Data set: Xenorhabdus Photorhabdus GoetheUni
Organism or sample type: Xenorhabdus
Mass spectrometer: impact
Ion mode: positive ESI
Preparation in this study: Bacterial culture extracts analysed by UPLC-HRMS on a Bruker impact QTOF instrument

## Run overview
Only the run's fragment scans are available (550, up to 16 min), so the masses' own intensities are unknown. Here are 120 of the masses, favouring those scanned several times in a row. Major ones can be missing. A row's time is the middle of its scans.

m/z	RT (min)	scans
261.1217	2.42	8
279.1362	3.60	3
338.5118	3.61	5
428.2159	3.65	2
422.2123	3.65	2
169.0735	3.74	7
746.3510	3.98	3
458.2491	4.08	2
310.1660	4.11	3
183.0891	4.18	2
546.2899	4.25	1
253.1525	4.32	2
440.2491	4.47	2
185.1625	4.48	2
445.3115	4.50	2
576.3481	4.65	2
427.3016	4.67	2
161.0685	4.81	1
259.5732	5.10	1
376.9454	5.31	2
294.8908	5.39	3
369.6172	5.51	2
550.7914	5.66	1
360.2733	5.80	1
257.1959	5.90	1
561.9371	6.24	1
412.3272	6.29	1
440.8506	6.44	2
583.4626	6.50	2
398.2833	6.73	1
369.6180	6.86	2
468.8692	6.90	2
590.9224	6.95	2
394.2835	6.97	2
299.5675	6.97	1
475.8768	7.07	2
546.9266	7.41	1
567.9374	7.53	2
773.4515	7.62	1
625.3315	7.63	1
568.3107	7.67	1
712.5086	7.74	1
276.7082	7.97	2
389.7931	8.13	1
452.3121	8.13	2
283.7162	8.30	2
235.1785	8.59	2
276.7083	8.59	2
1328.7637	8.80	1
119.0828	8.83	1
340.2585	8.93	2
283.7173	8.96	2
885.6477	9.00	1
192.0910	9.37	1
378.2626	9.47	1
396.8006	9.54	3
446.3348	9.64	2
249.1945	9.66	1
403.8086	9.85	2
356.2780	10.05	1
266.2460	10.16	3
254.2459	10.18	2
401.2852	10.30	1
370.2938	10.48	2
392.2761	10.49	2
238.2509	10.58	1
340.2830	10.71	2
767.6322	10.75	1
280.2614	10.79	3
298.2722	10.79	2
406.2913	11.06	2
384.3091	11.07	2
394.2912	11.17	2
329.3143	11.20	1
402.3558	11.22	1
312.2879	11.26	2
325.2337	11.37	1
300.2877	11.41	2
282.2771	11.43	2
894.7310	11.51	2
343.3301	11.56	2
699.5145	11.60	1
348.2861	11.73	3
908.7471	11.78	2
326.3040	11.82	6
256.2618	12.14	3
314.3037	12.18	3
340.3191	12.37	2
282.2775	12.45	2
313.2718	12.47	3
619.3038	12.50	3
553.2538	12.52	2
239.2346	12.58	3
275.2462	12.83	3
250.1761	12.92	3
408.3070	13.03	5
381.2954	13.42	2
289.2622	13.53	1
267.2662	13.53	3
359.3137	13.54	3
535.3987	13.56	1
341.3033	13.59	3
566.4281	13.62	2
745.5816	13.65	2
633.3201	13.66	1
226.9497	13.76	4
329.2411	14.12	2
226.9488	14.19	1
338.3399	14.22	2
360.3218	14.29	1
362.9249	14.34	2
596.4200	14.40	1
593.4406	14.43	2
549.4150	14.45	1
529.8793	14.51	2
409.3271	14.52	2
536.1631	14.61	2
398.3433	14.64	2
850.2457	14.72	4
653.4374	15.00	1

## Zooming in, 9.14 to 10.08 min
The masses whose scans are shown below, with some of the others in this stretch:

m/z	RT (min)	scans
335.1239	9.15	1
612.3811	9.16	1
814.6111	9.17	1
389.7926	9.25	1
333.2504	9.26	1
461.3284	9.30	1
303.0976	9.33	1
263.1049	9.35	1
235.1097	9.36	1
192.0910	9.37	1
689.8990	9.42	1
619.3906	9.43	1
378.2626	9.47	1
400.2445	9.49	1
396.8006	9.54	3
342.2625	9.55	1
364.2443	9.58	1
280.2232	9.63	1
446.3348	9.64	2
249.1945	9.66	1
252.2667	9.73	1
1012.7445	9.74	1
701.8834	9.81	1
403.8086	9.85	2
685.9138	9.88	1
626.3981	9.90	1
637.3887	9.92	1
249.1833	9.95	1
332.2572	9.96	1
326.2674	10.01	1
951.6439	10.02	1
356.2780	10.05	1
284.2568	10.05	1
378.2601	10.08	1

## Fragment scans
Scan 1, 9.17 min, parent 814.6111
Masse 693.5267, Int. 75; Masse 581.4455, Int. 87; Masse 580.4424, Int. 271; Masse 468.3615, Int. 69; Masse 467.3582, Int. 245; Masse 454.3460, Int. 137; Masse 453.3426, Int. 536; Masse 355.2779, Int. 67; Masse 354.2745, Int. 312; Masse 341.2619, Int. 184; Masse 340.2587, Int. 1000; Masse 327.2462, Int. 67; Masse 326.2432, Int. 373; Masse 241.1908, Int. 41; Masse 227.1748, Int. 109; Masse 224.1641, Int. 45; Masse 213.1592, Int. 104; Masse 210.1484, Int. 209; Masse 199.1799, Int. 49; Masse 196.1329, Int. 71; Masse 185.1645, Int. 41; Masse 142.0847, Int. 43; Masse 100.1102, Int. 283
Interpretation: Assigned ions: 224.1641 C13H22NO2+, 213.1592 C11H21N2O2+, 210.1484 C12H20NO2+, 199.1799 C11H23N2O+, 196.1329 C11H18NO2+, 100.1102 C6H14N+. Best ion formula, uncertain: C45H80N7O6+.

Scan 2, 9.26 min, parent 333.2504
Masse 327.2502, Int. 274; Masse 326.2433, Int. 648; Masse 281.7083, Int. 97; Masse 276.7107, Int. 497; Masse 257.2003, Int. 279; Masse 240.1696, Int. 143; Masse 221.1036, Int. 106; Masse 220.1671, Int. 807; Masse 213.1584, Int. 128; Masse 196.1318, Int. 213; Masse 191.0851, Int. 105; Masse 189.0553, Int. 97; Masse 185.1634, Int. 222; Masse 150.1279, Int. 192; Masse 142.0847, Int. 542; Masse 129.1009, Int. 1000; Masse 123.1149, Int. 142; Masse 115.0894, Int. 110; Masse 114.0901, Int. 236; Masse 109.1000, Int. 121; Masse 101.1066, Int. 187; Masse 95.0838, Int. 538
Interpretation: Fragments with one fitting formula: 150.1279 C10H16N+, 101.1066 C5H13N2+.

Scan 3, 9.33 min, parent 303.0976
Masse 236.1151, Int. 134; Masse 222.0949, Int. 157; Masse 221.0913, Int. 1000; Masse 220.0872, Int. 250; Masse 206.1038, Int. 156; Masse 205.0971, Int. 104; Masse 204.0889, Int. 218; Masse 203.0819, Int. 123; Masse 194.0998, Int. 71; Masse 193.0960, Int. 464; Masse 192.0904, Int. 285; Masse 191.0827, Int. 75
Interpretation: Ion formula C18H16NaO3+; adduct and structure open. This ion alone may not settle the call.

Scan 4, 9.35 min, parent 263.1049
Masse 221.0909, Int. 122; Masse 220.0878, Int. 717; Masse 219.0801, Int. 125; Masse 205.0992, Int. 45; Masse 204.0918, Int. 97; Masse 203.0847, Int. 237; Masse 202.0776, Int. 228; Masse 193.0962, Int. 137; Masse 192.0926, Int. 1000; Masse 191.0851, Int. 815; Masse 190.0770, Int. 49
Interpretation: Losses from the precursor: C2H4O2 to 203.0847. Formula candidates: C18H15O2+ 0.86. If C18H15O2+: assigned ions: 219.0801 C16H11O+, 205.0992 C16H13+, 203.0847 C16H11+, 191.0851 C15H11+.

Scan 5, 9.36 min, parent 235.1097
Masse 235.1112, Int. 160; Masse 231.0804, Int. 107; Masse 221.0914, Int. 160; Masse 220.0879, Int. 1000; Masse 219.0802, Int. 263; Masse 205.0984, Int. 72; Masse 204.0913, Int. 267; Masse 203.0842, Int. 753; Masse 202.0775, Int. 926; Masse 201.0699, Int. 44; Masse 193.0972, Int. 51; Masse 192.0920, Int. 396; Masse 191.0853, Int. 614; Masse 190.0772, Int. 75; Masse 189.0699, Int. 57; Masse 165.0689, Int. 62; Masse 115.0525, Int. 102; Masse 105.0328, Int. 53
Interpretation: Assigned product ions: 219.0802 C16H11O+, 205.0984 C16H13+, 203.0842 C16H11+, 191.0853 C15H11+, 165.0689 C13H9+, 115.0525 C9H7+. Ion formula C17H15O+; adduct and structure open.

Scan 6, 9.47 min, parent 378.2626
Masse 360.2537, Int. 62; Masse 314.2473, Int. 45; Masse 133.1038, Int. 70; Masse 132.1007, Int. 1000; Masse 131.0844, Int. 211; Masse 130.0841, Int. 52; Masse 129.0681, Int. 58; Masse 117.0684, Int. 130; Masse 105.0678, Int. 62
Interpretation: Assigned product ions: 132.1007 C6H14NO2+, 131.0844 C10H11+, 117.0684 C9H9+. Ion C22H36NO4+, likely [M+H]+ of C22H35NO4; structure open.

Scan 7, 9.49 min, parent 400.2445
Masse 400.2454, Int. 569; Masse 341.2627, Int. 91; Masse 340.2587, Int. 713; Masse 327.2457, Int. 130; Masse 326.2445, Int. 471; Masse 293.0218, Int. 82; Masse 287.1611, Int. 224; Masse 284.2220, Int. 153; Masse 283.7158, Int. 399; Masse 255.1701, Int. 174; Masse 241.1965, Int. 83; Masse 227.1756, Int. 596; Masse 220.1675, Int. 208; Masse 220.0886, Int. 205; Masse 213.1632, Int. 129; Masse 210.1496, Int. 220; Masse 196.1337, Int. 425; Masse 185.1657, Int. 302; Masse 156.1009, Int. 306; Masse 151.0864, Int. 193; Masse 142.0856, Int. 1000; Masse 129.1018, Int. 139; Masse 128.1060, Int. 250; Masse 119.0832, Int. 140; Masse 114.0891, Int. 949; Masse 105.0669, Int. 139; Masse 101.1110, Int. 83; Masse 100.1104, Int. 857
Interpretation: Elutes with scan 6, and together they fit one molecule, C22H35NO4, as [M+H]+ there and [M+Na]+ here. That would make the ion C22H35NNaO4+.

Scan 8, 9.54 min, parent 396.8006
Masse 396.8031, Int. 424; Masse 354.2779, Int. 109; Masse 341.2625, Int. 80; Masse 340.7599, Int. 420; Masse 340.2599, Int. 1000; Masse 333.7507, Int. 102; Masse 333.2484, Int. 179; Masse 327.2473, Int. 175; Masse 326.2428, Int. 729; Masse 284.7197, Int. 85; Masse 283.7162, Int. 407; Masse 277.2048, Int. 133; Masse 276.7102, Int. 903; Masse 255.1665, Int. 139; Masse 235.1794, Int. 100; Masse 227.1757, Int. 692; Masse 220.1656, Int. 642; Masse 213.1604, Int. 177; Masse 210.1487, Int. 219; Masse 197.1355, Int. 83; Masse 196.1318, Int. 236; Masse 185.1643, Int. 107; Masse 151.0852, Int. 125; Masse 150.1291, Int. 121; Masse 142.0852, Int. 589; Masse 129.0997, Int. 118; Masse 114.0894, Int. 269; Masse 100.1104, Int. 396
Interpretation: Fragments with one fitting formula: 100.1104 C6H14N+.

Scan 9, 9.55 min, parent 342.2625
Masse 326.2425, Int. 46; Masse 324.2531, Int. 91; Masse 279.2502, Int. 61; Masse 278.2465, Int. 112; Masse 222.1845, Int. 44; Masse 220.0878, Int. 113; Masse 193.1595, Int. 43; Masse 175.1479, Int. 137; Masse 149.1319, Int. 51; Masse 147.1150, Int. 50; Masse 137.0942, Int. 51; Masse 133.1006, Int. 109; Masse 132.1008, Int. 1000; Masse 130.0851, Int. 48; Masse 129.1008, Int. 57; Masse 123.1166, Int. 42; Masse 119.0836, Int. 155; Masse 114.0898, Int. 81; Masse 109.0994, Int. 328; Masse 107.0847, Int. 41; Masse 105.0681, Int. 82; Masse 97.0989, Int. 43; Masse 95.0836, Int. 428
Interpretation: Fragments: 132.1008 C6H14NO2+, 109.0994 C8H13+, 95.0836 C7H11+. Best ion formula, uncertain: C19H36NO4+.

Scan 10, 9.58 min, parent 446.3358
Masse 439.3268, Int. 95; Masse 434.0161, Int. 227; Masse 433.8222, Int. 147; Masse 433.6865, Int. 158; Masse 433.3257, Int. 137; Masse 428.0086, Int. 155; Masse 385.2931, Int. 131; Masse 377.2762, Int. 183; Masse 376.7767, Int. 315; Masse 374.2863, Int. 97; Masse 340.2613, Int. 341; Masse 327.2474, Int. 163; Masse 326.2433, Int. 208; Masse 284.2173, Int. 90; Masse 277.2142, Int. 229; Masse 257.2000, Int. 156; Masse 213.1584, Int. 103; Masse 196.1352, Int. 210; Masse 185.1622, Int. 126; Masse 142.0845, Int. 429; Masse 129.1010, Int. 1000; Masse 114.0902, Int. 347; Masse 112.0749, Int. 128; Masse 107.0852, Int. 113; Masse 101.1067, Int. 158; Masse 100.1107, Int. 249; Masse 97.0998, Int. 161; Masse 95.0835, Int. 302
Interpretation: Assigned product ions: 340.2613 C23H34NO+, 277.2142 C18H29O2+, 142.0845 C7H12NO2+, 114.0902 C6H12NO+, 100.1107 C6H14N+, 95.0835 C7H11+. Best ion formula, uncertain: C26H44N3O3+.
Ranked candidates for C26H43N3O3 [M+H]+: CC(=O)NC1CCN(C(=O)CC2CC(C(C)C)C(CNC(=O)C3CCCCC3)C=C2C)C1, p=0.38; none of these, p=0.62

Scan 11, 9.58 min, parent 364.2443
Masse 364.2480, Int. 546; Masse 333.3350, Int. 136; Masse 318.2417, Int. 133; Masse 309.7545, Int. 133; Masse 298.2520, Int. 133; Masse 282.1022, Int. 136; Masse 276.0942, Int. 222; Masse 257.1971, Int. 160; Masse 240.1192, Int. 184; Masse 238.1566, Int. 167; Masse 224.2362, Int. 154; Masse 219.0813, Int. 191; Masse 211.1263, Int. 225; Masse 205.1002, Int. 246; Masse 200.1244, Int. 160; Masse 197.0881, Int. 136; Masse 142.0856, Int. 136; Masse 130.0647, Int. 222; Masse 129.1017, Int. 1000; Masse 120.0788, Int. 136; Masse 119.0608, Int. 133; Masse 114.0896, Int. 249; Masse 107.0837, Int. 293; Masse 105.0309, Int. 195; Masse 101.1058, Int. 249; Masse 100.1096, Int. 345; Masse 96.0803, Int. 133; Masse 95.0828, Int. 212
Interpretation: Fragments with one fitting formula: 101.1058 C5H13N2+, 100.1096 C6H14N+, 96.0803 C6H10N+. Formula candidates: C16H34N3O6+ 0.41.

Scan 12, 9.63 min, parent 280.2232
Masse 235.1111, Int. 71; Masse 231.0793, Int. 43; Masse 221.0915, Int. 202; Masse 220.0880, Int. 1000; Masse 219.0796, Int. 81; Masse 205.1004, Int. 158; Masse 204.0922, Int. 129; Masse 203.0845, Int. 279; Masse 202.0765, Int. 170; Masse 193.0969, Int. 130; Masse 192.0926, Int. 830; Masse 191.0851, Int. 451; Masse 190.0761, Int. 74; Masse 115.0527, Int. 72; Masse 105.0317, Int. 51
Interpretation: Ion formula C15H31NNaO2+; adduct and structure open. This ion alone may not settle the call. Some main peaks are unassigned, so the spectrum may be mixed.

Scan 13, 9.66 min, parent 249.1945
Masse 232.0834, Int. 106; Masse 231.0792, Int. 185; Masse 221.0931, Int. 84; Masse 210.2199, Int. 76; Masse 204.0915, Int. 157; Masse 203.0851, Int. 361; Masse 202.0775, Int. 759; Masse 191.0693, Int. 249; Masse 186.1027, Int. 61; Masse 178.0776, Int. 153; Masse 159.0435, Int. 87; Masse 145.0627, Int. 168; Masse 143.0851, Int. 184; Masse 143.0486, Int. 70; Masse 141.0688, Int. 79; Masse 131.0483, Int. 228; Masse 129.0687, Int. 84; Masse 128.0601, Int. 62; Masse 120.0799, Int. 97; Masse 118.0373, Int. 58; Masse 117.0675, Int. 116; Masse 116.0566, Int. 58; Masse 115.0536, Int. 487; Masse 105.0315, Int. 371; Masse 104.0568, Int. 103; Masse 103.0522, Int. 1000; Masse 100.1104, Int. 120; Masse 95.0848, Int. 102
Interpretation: Fragments with one fitting formula: 100.1104 C6H14N+.

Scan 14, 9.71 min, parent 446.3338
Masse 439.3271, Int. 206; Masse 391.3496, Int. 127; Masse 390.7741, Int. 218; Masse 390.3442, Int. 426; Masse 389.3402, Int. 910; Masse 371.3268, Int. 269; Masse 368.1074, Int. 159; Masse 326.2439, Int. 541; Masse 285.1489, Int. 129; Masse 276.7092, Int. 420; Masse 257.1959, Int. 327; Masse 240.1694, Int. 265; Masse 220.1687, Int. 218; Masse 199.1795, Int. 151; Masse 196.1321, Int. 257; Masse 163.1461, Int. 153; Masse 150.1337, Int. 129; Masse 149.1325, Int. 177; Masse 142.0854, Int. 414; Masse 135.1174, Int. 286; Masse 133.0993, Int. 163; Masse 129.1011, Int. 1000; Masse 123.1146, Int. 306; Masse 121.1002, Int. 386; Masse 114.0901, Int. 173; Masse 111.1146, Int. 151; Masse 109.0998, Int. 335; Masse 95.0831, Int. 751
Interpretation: Fragments with one fitting formula: 149.1325 C11H17+, 111.1146 C8H15+. Formula candidates: C26H44N3O3+ 0.11.

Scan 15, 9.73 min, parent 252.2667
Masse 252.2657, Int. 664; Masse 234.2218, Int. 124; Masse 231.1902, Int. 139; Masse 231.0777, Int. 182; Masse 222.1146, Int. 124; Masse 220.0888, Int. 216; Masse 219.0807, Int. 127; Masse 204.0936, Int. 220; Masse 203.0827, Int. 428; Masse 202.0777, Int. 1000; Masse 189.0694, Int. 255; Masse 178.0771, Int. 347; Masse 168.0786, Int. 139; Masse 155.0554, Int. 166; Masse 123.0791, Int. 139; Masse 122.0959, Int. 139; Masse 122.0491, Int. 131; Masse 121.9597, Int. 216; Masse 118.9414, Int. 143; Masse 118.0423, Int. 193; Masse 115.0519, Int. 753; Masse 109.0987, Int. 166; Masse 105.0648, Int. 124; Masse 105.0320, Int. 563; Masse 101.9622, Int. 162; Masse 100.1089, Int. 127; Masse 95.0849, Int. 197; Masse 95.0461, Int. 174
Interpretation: Best ion formula, uncertain: C17H34N+. A better scan would help confirm this. Some main peaks are unassigned, so the spectrum may be mixed.

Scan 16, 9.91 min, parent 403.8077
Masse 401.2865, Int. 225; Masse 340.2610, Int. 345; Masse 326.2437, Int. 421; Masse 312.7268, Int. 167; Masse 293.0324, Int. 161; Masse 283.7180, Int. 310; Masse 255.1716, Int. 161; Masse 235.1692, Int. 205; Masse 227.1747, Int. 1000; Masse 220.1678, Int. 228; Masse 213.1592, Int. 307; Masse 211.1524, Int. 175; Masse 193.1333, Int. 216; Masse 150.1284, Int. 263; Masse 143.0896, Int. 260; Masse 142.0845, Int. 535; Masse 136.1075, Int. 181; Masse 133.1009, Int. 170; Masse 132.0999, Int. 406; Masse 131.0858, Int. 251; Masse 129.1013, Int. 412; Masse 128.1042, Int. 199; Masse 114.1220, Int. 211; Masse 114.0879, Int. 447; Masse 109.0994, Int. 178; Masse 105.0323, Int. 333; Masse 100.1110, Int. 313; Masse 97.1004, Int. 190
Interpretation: Fragments with one fitting formula: 100.1110 C6H14N+, 97.1004 C7H13+.

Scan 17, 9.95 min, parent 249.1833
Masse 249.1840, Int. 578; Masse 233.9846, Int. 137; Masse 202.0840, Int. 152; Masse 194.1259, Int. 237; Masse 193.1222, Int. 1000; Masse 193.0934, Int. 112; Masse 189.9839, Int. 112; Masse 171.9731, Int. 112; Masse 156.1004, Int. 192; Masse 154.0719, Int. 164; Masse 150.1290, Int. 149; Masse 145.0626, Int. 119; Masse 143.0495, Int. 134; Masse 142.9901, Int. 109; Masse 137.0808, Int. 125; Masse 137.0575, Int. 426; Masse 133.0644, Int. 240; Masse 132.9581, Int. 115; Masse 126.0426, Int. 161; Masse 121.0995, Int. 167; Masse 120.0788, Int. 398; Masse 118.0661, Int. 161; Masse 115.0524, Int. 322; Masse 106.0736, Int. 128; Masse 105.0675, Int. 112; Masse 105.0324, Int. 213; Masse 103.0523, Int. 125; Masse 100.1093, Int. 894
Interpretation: Assigned product ions: 193.1222 C12H17O2+, 137.0575 C8H9O2+, 115.0524 C9H7+. Best ion formula, uncertain: C16H25O2+. Some main peaks are unassigned, so the spectrum may be mixed.

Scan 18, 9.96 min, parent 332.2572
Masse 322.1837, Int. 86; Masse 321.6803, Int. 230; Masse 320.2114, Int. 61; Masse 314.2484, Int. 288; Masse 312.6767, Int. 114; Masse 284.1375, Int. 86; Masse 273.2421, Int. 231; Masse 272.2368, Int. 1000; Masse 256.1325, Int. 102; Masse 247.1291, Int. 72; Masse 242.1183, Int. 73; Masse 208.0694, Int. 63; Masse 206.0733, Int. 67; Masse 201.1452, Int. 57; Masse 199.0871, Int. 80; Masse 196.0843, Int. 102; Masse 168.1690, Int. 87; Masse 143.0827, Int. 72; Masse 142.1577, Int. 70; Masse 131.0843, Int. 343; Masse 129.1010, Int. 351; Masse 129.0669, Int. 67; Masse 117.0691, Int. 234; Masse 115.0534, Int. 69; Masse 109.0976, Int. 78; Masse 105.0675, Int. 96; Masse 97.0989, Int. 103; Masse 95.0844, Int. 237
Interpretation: Peaks explained: 314.2484 C21H32NO+, 272.2368 C19H30N+, 131.0843 C10H11+, 117.0691 C9H9+, 97.0989 C7H13+, 95.0844 C7H11+. Ion formula C21H34NO2+; adduct and structure open.

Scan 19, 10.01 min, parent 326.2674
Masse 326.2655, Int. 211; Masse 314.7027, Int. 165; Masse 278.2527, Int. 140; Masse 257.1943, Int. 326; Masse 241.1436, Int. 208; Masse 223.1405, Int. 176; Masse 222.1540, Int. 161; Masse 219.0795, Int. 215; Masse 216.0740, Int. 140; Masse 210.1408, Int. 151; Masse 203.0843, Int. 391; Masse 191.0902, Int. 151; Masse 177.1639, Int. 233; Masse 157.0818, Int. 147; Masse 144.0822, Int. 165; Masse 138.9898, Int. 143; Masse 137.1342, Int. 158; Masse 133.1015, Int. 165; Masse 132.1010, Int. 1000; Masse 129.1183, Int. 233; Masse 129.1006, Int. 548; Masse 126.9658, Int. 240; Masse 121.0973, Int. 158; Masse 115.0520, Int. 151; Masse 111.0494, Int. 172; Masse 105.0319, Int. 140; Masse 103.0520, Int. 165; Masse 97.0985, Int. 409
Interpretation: Assigned product ions: 132.1010 C6H14NO2+, 97.0985 C7H13+. Best ion formula, uncertain: C19H36NO3+. Some main peaks are unassigned, so the spectrum may be mixed.

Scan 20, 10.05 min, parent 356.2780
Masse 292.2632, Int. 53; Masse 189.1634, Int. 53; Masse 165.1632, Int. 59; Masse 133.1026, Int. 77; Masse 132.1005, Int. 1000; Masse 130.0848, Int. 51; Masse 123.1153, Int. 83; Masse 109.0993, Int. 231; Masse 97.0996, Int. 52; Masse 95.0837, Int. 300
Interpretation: Assigned ions: 132.1005 C6H14NO2+, 109.0993 C8H13+, 95.0837 C7H11+. Ion C20H38NO4+, likely [M+H]+ of C20H37NO4; structure open.

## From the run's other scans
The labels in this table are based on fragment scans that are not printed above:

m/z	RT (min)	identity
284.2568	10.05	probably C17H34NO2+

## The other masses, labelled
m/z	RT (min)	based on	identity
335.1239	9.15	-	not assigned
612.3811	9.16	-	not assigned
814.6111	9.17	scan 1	tentatively C45H80N7O6+
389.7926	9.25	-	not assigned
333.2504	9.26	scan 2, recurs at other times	not assigned (perhaps background, or a peak's tail)
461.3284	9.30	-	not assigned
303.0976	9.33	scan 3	probably C18H16NaO3+
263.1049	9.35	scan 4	not assigned
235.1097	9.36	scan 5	C17H15O+
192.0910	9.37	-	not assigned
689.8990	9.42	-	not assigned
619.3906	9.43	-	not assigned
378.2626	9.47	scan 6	probably C22H35NO4 [M+H]+
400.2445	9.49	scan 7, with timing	probably [M+Na]+ of the molecule that gives 378.2626 (C22H35NO4)
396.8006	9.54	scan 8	not assigned
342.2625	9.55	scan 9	tentatively C19H36NO4+
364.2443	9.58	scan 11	not assigned
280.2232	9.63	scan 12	probably C15H31NNaO2+ (the spectrum may be mixed)
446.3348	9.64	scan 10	tentatively C26H44N3O3+
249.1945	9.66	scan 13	not assigned
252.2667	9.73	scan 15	tentatively C17H34N+ (the spectrum may be mixed)
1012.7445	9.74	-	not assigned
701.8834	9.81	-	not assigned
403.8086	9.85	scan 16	not assigned
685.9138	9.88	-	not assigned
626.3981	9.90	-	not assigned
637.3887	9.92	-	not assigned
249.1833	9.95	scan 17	tentatively C16H25O2+ (the spectrum may be mixed)
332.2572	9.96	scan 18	C21H34NO2+
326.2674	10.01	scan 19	tentatively C19H36NO3+ (the spectrum may be mixed)
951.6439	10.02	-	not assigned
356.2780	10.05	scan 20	probably C20H37NO4 [M+H]+
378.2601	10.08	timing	probably [M+Na]+ of the molecule that gives 356.2780 (C20H37NO4)

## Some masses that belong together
- At 9.47 min, 2 masses probably come from one molecule, C22H35NO4: 378.2626 [M+H]+ and 400.2445 [M+Na]+.
- At 10.05 min, 2 masses probably come from one molecule, C20H37NO4: 356.2780 [M+H]+ and 378.2601 [M+Na]+.